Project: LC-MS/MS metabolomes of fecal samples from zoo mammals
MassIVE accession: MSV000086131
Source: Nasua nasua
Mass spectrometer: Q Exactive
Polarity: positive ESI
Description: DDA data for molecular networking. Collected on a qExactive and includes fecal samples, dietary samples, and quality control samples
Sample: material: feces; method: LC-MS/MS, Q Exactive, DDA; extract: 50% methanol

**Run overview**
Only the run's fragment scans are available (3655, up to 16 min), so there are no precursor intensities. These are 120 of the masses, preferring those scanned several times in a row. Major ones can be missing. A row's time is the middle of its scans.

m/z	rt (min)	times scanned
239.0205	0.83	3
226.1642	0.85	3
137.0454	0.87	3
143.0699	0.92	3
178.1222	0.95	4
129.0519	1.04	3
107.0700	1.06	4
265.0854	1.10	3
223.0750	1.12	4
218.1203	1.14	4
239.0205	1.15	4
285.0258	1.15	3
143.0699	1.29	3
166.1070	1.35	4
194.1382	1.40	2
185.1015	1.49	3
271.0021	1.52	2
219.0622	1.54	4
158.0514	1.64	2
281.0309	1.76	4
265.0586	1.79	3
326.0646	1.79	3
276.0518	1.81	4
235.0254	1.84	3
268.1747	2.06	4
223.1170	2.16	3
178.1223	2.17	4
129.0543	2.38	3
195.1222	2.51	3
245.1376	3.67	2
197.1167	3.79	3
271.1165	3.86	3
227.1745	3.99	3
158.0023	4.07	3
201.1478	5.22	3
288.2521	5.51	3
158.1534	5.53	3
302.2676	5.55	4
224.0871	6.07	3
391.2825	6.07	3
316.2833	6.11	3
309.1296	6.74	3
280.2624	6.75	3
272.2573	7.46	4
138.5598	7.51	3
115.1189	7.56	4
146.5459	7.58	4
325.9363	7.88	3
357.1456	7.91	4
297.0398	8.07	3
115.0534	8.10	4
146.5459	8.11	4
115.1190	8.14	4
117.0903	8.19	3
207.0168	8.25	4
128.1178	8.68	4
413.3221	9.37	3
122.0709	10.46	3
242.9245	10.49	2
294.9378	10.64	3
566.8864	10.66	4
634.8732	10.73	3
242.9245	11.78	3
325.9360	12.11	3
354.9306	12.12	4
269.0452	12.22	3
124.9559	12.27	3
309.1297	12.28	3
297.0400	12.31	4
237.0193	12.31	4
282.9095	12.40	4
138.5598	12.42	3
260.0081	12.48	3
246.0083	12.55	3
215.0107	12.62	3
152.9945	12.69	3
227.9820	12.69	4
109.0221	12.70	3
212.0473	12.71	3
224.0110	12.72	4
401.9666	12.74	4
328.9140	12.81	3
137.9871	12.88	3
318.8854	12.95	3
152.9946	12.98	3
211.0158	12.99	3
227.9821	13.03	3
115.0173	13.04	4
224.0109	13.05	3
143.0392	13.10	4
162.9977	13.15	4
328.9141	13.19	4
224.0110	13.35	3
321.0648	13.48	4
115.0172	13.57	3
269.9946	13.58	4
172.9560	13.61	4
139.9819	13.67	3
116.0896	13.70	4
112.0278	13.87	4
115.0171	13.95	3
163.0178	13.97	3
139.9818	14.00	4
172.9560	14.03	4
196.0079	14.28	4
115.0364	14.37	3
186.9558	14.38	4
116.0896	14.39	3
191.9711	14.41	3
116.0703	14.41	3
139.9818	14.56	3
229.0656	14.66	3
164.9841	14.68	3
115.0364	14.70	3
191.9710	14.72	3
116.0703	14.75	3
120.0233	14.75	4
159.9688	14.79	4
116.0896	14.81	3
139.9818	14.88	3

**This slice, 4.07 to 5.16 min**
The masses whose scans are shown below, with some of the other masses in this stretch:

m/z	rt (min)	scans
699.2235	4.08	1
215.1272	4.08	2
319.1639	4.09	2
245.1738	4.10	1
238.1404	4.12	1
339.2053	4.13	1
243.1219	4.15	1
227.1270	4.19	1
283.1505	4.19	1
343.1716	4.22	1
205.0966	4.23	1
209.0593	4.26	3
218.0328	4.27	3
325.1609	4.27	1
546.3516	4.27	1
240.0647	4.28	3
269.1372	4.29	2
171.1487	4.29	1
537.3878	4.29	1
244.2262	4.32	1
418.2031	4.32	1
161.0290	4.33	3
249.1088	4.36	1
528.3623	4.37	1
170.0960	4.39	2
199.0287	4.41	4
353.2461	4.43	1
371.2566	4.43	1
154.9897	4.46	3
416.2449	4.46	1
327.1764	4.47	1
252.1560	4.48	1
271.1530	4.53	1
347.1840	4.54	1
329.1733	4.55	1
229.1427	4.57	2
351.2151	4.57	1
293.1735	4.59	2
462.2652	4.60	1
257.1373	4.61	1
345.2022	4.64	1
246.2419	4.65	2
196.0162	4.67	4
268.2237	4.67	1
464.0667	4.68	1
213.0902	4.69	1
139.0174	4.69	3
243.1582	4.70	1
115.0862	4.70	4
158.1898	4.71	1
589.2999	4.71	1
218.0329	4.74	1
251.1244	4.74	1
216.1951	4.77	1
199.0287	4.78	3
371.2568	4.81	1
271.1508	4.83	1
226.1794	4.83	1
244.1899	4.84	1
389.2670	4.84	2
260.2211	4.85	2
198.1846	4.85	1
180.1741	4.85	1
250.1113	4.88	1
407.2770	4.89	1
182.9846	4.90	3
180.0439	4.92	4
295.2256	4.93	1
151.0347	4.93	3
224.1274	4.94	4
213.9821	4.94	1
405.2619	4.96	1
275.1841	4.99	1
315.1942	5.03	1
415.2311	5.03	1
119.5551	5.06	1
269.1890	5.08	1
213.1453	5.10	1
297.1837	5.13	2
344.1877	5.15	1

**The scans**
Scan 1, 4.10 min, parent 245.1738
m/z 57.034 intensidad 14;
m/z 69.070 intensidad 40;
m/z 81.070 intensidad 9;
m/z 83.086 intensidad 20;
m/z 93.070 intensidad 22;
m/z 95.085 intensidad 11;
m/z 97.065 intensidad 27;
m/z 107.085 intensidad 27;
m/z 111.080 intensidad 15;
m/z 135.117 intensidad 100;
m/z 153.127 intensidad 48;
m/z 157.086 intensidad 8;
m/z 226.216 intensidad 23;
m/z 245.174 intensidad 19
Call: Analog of 10-Hydroxydecanoic acid (O=C(O)CCCCCCCCCO); mass difference +56.0262, +C3H4O. So [M+H]+ of C13H24O4. The link is tentative.
Peak assignments: 57.034: C3H5O+ (C10H20O3 lost); 69.070: C5H9+ (C8H16O4 lost); 81.070: C6H9+ (C7H16O4 lost); 83.086: C6H11+ (C7H14O4 lost); 93.070: C7H9+; 95.085: C7H11+ (C6H14O4 lost); 97.065: C6H9O+ (C7H16O3 lost); 107.085: C8H11+; 111.080: C7H11O+ (C6H14O3 lost); 135.117: C10H15+; 153.127: C10H17O+ (C3H8O3 lost); 157.086: C8H13O3+ (C5H12O lost); 245.174: C13H25O4+ precursor

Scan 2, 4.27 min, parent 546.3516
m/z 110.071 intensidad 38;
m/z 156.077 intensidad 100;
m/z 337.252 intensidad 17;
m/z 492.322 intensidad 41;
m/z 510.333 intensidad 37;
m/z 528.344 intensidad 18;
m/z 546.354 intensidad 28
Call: Likely formula C30H47N3O6 ([M+H]+, ion C30H48N3O6+). (p = 0.97).
Peak assignments: 110.071: C5H8N3+; 156.077: C6H10N3O2+; 337.252: C24H33O+; 492.322: C30H42N3O3+ (3 H2O lost); 510.333: C30H44N3O4+ (2 H2O lost); 528.344: C30H46N3O5+ (H2O lost); 546.354: C30H48N3O6+ precursor
Ranked candidates for C30H47N3O6 [M+H]+: 0.14 His-CA, CC(CCC(=O)NC(Cc1cnc[nH]1)C(=O)O)C1CCC2C3C(O)CC4CC(O)CCC4(C)C3CC(O)C12C; 0.08 His-bMCA, CC(CCC(=O)NC(Cc1cnc[nH]1)C(=O)O)C1CCC2C3C(O)C(O)C4CC(O)CCC4(C)C3CCC12C (in silico); 0.78 none of these

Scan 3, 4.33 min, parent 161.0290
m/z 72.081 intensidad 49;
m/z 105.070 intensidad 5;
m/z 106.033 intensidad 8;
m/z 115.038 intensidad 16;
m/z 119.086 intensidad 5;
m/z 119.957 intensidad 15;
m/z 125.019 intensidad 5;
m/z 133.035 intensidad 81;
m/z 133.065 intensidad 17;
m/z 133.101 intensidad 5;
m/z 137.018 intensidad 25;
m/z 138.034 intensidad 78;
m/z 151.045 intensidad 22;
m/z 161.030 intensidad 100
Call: Reads as magnesium adduct ion (MgC4H9O5+). (p = 0.55)

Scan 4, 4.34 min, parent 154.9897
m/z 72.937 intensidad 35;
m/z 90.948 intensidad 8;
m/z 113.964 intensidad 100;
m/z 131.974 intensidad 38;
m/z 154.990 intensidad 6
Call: Likely inorganic or metal-containing ion. (p = 0.80)

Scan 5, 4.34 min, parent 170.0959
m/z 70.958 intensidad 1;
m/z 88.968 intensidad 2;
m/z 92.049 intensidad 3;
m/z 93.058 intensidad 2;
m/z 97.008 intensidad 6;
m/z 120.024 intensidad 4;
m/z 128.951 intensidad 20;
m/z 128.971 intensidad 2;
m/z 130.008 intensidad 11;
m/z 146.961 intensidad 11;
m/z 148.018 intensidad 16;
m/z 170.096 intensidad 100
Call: Best ion formula, uncertain: C12H12N+.

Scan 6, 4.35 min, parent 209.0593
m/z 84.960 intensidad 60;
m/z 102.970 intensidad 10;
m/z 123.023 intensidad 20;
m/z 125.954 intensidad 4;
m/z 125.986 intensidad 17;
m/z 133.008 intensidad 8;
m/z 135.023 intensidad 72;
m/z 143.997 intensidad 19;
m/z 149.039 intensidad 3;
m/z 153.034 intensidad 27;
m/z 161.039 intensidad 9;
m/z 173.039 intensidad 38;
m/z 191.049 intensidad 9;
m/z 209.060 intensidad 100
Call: Precursor loses H2O to 191.049, 2 H2O to 173.039. No formula scored well. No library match.

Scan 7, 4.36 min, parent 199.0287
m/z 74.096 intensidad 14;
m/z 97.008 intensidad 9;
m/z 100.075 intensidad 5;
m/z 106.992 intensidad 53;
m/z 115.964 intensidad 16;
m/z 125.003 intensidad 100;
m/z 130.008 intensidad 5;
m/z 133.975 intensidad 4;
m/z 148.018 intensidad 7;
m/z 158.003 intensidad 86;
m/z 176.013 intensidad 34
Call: No formula scored well. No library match.

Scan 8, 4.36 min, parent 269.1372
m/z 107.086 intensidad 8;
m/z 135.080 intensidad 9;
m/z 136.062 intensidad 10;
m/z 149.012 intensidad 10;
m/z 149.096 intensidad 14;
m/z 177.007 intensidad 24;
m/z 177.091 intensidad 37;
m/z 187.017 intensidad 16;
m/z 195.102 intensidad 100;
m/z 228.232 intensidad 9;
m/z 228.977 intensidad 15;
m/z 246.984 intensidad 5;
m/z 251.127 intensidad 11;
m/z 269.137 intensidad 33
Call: Likely formula C14H20O5 ([M+H]+, ion C14H21O5+). A better scan would help confirm this. (p = 0.77).
Peak assignments: 107.086: C8H11+ (C6H10O5 lost); 135.080: C9H11O+ (C5H10O4 lost); 149.096: C10H13O+ (C4H8O4 lost); 177.091: C11H13O2+ (C3H8O3 lost); 195.102: C11H15O3+ (C3H6O2 lost); 251.127: C14H19O4+ (H2O lost); 269.137: C14H21O5+ precursor

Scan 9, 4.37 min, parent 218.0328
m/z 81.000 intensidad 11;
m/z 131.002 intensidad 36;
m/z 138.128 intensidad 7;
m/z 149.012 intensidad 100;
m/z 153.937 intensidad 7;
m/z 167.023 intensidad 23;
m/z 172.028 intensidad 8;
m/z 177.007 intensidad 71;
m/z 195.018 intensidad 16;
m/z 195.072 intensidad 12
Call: Likely metal adduct ion. (p = 0.84)

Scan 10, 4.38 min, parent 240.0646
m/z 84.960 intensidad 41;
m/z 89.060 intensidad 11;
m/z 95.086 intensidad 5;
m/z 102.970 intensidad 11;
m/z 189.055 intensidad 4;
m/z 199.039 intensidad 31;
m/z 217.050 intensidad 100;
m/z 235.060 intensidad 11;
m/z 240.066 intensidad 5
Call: Reads as calcium adduct ion (CaC8H14N3O3+). (p = 0.84)

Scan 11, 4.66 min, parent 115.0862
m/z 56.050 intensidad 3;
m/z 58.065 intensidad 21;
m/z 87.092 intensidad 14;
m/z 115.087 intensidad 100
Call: Tentatively 1,3-Dimethyl-2-imidazolidinone, CN1CCN(C)C1=O (C5H10N2O, [M+H]+). (p = 0.68).
Peak assignments: 56.050: C3H6N+ (C2H5NO lost); 58.065: C3H8N+ (C2H3NO lost); 87.092: C4H11N2+ (CO lost); 115.087: C5H11N2O+ precursor
Ranked candidates for C5H10N2O [M+H]+: 0.68 1,3-Dimethyl-2-imidazolidinone, CN1CCN(C)C1=O; 0.07 1-methylpiperazin-2-one, CN1CCNCC1=O; 0.25 none of these

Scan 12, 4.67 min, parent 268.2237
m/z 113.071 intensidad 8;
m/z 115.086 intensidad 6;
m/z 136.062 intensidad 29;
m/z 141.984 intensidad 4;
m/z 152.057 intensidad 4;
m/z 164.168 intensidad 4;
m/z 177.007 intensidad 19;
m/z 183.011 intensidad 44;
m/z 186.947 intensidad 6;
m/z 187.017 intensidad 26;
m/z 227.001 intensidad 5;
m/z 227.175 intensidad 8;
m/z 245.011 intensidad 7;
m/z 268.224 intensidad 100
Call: Composition C14H31NNaO2+; not identified further. Another ion of the same compound would help confirm this. Some main peaks are unassigned, so the spectrum may be mixed.

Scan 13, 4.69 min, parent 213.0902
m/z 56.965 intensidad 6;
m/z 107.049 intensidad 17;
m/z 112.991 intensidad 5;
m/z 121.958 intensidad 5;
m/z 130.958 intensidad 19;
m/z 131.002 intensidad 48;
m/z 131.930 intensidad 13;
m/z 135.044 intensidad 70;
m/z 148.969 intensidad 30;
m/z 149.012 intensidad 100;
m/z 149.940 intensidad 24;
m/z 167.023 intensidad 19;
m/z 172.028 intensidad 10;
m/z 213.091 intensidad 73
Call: Likely formula C14H12O2 ([M+H]+, ion C14H13O2+). Some main peaks are unassigned, so the spectrum may be mixed.

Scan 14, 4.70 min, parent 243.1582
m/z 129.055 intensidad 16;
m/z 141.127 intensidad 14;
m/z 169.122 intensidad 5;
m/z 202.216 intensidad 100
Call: Composition C13H23O4+; not identified further. A better scan would help confirm this. Some main peaks are unassigned, so the spectrum may be mixed.

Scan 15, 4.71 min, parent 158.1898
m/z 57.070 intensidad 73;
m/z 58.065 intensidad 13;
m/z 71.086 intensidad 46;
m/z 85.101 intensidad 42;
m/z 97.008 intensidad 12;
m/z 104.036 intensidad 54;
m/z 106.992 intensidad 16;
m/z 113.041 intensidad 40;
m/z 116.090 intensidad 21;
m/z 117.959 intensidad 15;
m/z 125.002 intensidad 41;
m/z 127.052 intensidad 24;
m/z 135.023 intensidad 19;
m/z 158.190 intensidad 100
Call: Composition C10H24N+; not identified further.

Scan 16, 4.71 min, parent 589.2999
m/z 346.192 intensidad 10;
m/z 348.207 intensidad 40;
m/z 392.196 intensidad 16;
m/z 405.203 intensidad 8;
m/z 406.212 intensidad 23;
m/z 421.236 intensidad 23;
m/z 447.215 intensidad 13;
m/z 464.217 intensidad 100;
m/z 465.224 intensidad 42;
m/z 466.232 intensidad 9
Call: Likely formula C33H40N4O6 ([M+H]+, ion C33H41N4O6+). (p = 0.85).
Peak assignments: 346.192: C22H24N3O+; 348.207: C22H26N3O+; 392.196: C23H26N3O3+ (C10H15NO3 lost); 406.212: C24H28N3O3+ (C9H13NO3 lost); 447.215: C28H31O5+ (C5H10N4O lost); 464.217: C26H30N3O5+ (C7H11NO lost); 465.224: C26H31N3O5+•; 466.232: C26H32N3O5+ (C7H9NO lost)
Ranked candidates for C33H40N4O6 [M+H]+: 0.13 CC=C1C(=CC2=NC(=Cc3[nH]c(CC4NC(=O)C(CC)=C4C)c(C)c3CCC(=O)O)C(CCC(=O)O)=C2C)NC(=O)C1C (in silico); 0.87 none of these

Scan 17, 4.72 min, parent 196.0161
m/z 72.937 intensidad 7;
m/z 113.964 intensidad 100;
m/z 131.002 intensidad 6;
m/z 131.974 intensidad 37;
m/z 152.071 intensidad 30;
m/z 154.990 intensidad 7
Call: Reads as iron adduct ion (FeC6H10N3O+). (p = 0.86)

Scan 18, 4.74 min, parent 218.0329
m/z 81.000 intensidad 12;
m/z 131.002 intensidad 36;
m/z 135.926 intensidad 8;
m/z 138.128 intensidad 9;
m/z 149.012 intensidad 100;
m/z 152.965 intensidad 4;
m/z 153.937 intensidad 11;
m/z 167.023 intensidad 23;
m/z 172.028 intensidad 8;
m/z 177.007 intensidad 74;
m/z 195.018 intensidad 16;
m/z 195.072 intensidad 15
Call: Likely metal adduct ion. (p = 0.84)

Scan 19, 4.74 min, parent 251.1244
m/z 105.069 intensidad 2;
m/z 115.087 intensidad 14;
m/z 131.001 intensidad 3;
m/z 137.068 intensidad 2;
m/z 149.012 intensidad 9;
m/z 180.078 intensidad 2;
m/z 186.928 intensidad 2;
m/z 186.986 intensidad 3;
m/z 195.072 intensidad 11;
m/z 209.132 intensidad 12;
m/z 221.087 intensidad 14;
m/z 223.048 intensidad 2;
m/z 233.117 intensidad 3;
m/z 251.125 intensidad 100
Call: Composition C12H20NaO4+; not identified further. A better scan would help confirm this.

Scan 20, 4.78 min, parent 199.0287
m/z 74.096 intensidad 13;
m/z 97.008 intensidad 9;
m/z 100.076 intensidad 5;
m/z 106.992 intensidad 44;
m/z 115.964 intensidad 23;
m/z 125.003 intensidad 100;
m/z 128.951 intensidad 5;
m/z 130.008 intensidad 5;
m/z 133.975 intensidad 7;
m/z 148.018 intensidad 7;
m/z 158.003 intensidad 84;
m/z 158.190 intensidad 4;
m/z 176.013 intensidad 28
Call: Likely inorganic or metal-containing ion. A better scan would help confirm this. (p = 0.78)

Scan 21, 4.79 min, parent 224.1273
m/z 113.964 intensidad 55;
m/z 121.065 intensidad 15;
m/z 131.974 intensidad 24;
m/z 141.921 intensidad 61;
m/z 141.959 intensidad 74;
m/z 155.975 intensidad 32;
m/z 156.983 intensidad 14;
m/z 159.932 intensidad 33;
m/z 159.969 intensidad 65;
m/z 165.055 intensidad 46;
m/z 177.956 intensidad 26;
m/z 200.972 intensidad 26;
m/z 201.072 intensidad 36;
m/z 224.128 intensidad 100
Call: Best ion formula, uncertain: C12H18NO3+. This spectrum alone may not be enough to confirm it. Some main peaks are unassigned, so the spectrum may be mixed.

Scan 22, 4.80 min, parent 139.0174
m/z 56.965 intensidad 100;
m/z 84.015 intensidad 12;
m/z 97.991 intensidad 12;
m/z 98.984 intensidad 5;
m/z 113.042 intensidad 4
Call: Reads as calcium adduct ion (CaC4H7N2O+). (p = 0.92)

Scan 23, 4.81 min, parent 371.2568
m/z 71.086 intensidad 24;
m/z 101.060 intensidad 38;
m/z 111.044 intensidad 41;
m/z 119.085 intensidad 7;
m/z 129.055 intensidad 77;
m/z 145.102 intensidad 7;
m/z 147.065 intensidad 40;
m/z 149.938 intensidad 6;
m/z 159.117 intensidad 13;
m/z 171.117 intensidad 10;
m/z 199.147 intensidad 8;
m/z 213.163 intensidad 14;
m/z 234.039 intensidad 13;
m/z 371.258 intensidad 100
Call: Likely formula C24H38O5 ([M+H-2H2O]+, ion C24H35O3+). A better scan would help confirm this. (p = 0.76).
Peak assignments: 71.086: C5H11+; 101.060: C5H9O2+; 111.044: C6H7O2+; 119.085: C9H11+; 129.055: C6H9O3+; 145.102: C11H13+; 159.117: C12H15+; 171.117: C13H15+; 213.163: C16H21+ (C8H14O3 lost); 371.258: C24H35O3+ precursor
Ranked candidates for C24H38O5 [M+H-2H2O]+: 0.17 CC(CCC(=O)O)C1CCC2C3C(O)CC4CC(O)CCC4(C)C3C=C(O)C12C; 0.04 CC(CCC(=O)O)C1CC(O)C2=C3CCC4CC(O)CCC4(C)C3CC(O)C21C; 0.79 none of these

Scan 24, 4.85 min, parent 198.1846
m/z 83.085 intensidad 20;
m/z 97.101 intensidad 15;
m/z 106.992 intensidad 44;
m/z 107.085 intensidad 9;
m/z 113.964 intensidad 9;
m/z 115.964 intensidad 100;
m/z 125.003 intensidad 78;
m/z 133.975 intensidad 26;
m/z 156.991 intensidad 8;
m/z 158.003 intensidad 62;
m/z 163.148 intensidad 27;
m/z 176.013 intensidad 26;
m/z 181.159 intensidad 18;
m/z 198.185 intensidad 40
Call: Best ion formula, uncertain: C12H24NO+. Some main peaks are unassigned, so the spectrum may be mixed.

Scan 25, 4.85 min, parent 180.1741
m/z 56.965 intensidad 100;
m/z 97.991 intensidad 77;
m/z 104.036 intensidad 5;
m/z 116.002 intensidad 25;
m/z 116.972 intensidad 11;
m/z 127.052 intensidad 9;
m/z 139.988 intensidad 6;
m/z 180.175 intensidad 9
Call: Best ion formula, uncertain: C12H22N+. Another ion of the same compound would help confirm this. Some main peaks are unassigned, so the spectrum may be mixed.

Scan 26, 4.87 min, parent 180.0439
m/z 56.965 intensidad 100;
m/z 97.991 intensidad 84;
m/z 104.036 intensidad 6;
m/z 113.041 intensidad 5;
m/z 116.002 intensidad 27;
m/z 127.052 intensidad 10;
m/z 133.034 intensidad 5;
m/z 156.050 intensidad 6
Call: Reads as calcium adduct ion (CaC6H10N3O+). (p = 0.94)

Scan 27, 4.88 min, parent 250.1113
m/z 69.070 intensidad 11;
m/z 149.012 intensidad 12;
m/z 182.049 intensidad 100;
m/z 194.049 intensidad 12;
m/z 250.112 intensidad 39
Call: Tentatively N-(3-methylbut-2-enyl)-2-methylsulfanyl-7H-purin-6-amine, CSc1nc(NCC=C(C)C)c2[nH]cnc2n1 (C11H15N5S, [M+H]+). (p = 0.59).
Peak assignments: 69.070: C5H9+ (C6H7N5S lost); 182.049: C6H8N5S+ (C5H8 lost); 194.049: C7H8N5S+ (C4H8 lost); 250.112: C11H16N5S+ precursor
Ranked candidates for C11H15N5S [M+H]+: 0.59 N-(3-methylbut-2-enyl)-2-methylsulfanyl-7H-purin-6-amine, CSc1nc(NCC=C(C)C)c2[nH]cnc2n1; 0.41 none of these

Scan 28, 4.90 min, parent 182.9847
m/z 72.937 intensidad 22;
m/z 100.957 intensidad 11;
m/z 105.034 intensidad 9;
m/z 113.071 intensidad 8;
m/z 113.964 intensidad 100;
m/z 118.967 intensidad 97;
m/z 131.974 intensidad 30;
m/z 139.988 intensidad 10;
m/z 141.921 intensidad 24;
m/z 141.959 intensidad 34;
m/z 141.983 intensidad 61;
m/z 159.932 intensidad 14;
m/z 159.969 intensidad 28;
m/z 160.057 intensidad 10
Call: Likely inorganic or metal-containing ion. (p = 0.80)

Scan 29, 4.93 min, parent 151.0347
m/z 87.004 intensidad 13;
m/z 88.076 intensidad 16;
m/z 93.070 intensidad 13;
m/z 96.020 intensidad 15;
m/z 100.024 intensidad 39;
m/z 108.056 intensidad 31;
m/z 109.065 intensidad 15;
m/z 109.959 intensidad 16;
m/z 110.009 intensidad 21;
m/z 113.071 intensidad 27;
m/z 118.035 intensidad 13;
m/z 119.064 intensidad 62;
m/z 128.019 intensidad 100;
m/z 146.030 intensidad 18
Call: No formula scored well. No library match.

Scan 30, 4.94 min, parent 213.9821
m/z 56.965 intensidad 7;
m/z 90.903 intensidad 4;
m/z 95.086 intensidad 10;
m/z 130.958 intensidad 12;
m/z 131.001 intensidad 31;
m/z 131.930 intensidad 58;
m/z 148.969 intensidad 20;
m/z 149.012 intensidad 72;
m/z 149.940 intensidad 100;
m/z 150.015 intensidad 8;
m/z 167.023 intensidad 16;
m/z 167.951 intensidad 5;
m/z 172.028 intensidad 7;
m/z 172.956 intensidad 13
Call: Likely inorganic or metal-containing ion. (p = 0.80)

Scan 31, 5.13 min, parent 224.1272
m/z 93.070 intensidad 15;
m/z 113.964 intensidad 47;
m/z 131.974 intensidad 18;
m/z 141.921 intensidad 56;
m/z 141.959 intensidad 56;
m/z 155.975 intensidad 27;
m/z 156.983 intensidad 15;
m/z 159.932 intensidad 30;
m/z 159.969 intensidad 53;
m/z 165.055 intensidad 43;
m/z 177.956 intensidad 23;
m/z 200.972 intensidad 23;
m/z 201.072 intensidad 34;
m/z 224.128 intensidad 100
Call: Best ion formula, uncertain: C12H18NO3+. This spectrum alone may not be enough to confirm it. Some main peaks are unassigned, so the spectrum may be mixed.

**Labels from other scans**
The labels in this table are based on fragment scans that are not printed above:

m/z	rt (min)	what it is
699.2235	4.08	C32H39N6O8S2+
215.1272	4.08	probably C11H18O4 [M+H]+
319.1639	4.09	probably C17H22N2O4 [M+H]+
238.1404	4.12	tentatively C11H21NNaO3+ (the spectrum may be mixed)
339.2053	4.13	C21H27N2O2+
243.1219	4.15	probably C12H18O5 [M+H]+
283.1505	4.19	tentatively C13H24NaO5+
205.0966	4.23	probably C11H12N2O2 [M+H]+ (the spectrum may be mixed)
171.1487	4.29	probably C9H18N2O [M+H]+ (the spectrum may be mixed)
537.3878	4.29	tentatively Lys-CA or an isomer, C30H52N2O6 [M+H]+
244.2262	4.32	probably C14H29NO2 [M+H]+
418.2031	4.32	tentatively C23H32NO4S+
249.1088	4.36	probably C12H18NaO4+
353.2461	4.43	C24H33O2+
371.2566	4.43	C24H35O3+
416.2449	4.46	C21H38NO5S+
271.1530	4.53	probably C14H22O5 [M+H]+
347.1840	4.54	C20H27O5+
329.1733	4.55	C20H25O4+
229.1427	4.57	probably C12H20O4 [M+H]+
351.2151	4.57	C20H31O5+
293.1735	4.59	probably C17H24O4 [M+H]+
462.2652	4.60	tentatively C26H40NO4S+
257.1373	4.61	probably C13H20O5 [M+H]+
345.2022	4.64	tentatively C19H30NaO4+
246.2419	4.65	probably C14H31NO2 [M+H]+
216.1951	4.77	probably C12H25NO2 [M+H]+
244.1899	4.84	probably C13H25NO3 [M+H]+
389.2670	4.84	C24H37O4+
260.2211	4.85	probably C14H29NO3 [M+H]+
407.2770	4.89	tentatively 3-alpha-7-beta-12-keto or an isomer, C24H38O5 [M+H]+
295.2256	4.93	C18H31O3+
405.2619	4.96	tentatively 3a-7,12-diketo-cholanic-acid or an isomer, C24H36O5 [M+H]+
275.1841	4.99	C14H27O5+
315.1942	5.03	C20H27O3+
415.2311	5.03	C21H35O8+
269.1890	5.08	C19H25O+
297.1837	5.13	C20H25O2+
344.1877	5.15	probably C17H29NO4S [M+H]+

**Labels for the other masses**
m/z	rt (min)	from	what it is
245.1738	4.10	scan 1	probably C13H24O4 [M+H]+
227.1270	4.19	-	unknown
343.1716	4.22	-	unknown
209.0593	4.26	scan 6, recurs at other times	unknown (perhaps background, or a peak's tail)
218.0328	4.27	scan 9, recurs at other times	probably a metal adduct ion (perhaps background, or a peak's tail)
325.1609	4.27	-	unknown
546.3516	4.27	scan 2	probably C30H47N3O6 [M+H]+
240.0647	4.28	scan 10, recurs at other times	probably a calcium adduct ion (perhaps background, or a peak's tail)
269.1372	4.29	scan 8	probably C14H20O5 [M+H]+
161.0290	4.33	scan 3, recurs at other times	probably a magnesium adduct ion (perhaps background, or a peak's tail)
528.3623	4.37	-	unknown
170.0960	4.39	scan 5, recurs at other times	tentatively C12H12N+ (perhaps background, or a peak's tail)
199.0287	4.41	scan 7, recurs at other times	unknown (perhaps background, or a peak's tail)
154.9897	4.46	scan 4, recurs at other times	probably an inorganic or metal-containing ion (perhaps background, or a peak's tail)
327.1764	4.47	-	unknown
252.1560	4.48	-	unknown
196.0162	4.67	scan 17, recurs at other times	probably an iron adduct ion (perhaps background, or a peak's tail)
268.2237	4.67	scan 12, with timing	probably [M+Na]+ of the molecule that gives 246.2419 (C14H31NO2)
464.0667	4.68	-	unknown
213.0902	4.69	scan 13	probably C14H12O2 [M+H]+ (the spectrum may be mixed)
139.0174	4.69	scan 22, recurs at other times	probably a calcium adduct ion (perhaps background, or a peak's tail)
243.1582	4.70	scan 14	probably C13H23O4+ (the spectrum may be mixed)
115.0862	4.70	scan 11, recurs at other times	tentatively 1,3-Dimethyl-2-imidazolidinone, C5H10N2O [M+H]+ (perhaps background, or a peak's tail)
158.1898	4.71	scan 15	probably C10H24N+
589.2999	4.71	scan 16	probably C33H40N4O6 [M+H]+
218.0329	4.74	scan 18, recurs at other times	probably a metal adduct ion (perhaps background, or a peak's tail)
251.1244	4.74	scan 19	probably C12H20NaO4+
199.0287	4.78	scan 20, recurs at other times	probably an inorganic or metal-containing ion (perhaps background, or a peak's tail)
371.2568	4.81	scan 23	probably C24H38O5 [M+H-2H2O]+
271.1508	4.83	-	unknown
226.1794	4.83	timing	probably [M+H-H2O]+ of the molecule that gives 244.1899 (C13H25NO3)
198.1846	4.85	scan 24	tentatively C12H24NO+ (the spectrum may be mixed)
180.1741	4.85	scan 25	tentatively C12H22N+ (the spectrum may be mixed)
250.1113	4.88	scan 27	tentatively N-(3-methylbut-2-enyl)-2-methylsulfanyl-7H-purin-6-amine, C11H15N5S [M+H]+
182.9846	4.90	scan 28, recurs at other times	probably an inorganic or metal-containing ion (perhaps background, or a peak's tail)
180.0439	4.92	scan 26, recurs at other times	probably a calcium adduct ion (perhaps background, or a peak's tail)
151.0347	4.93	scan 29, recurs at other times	unknown (perhaps background, or a peak's tail)
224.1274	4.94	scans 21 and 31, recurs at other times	tentatively C12H18NO3+ (the spectrum may be mixed) (perhaps background, or a peak's tail)
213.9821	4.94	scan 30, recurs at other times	probably an inorganic or metal-containing ion (perhaps background, or a peak's tail)
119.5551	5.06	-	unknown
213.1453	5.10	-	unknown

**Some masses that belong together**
- At 4.65 min, 2 masses probably come from one molecule, C14H31NO2: 246.2419 [M+H]+ and 268.2237 [M+Na]+.
- At 4.84 min, 2 masses probably come from one molecule, C13H25NO3: 244.1899 [M+H]+ and 226.1794 [M+H-H2O]+.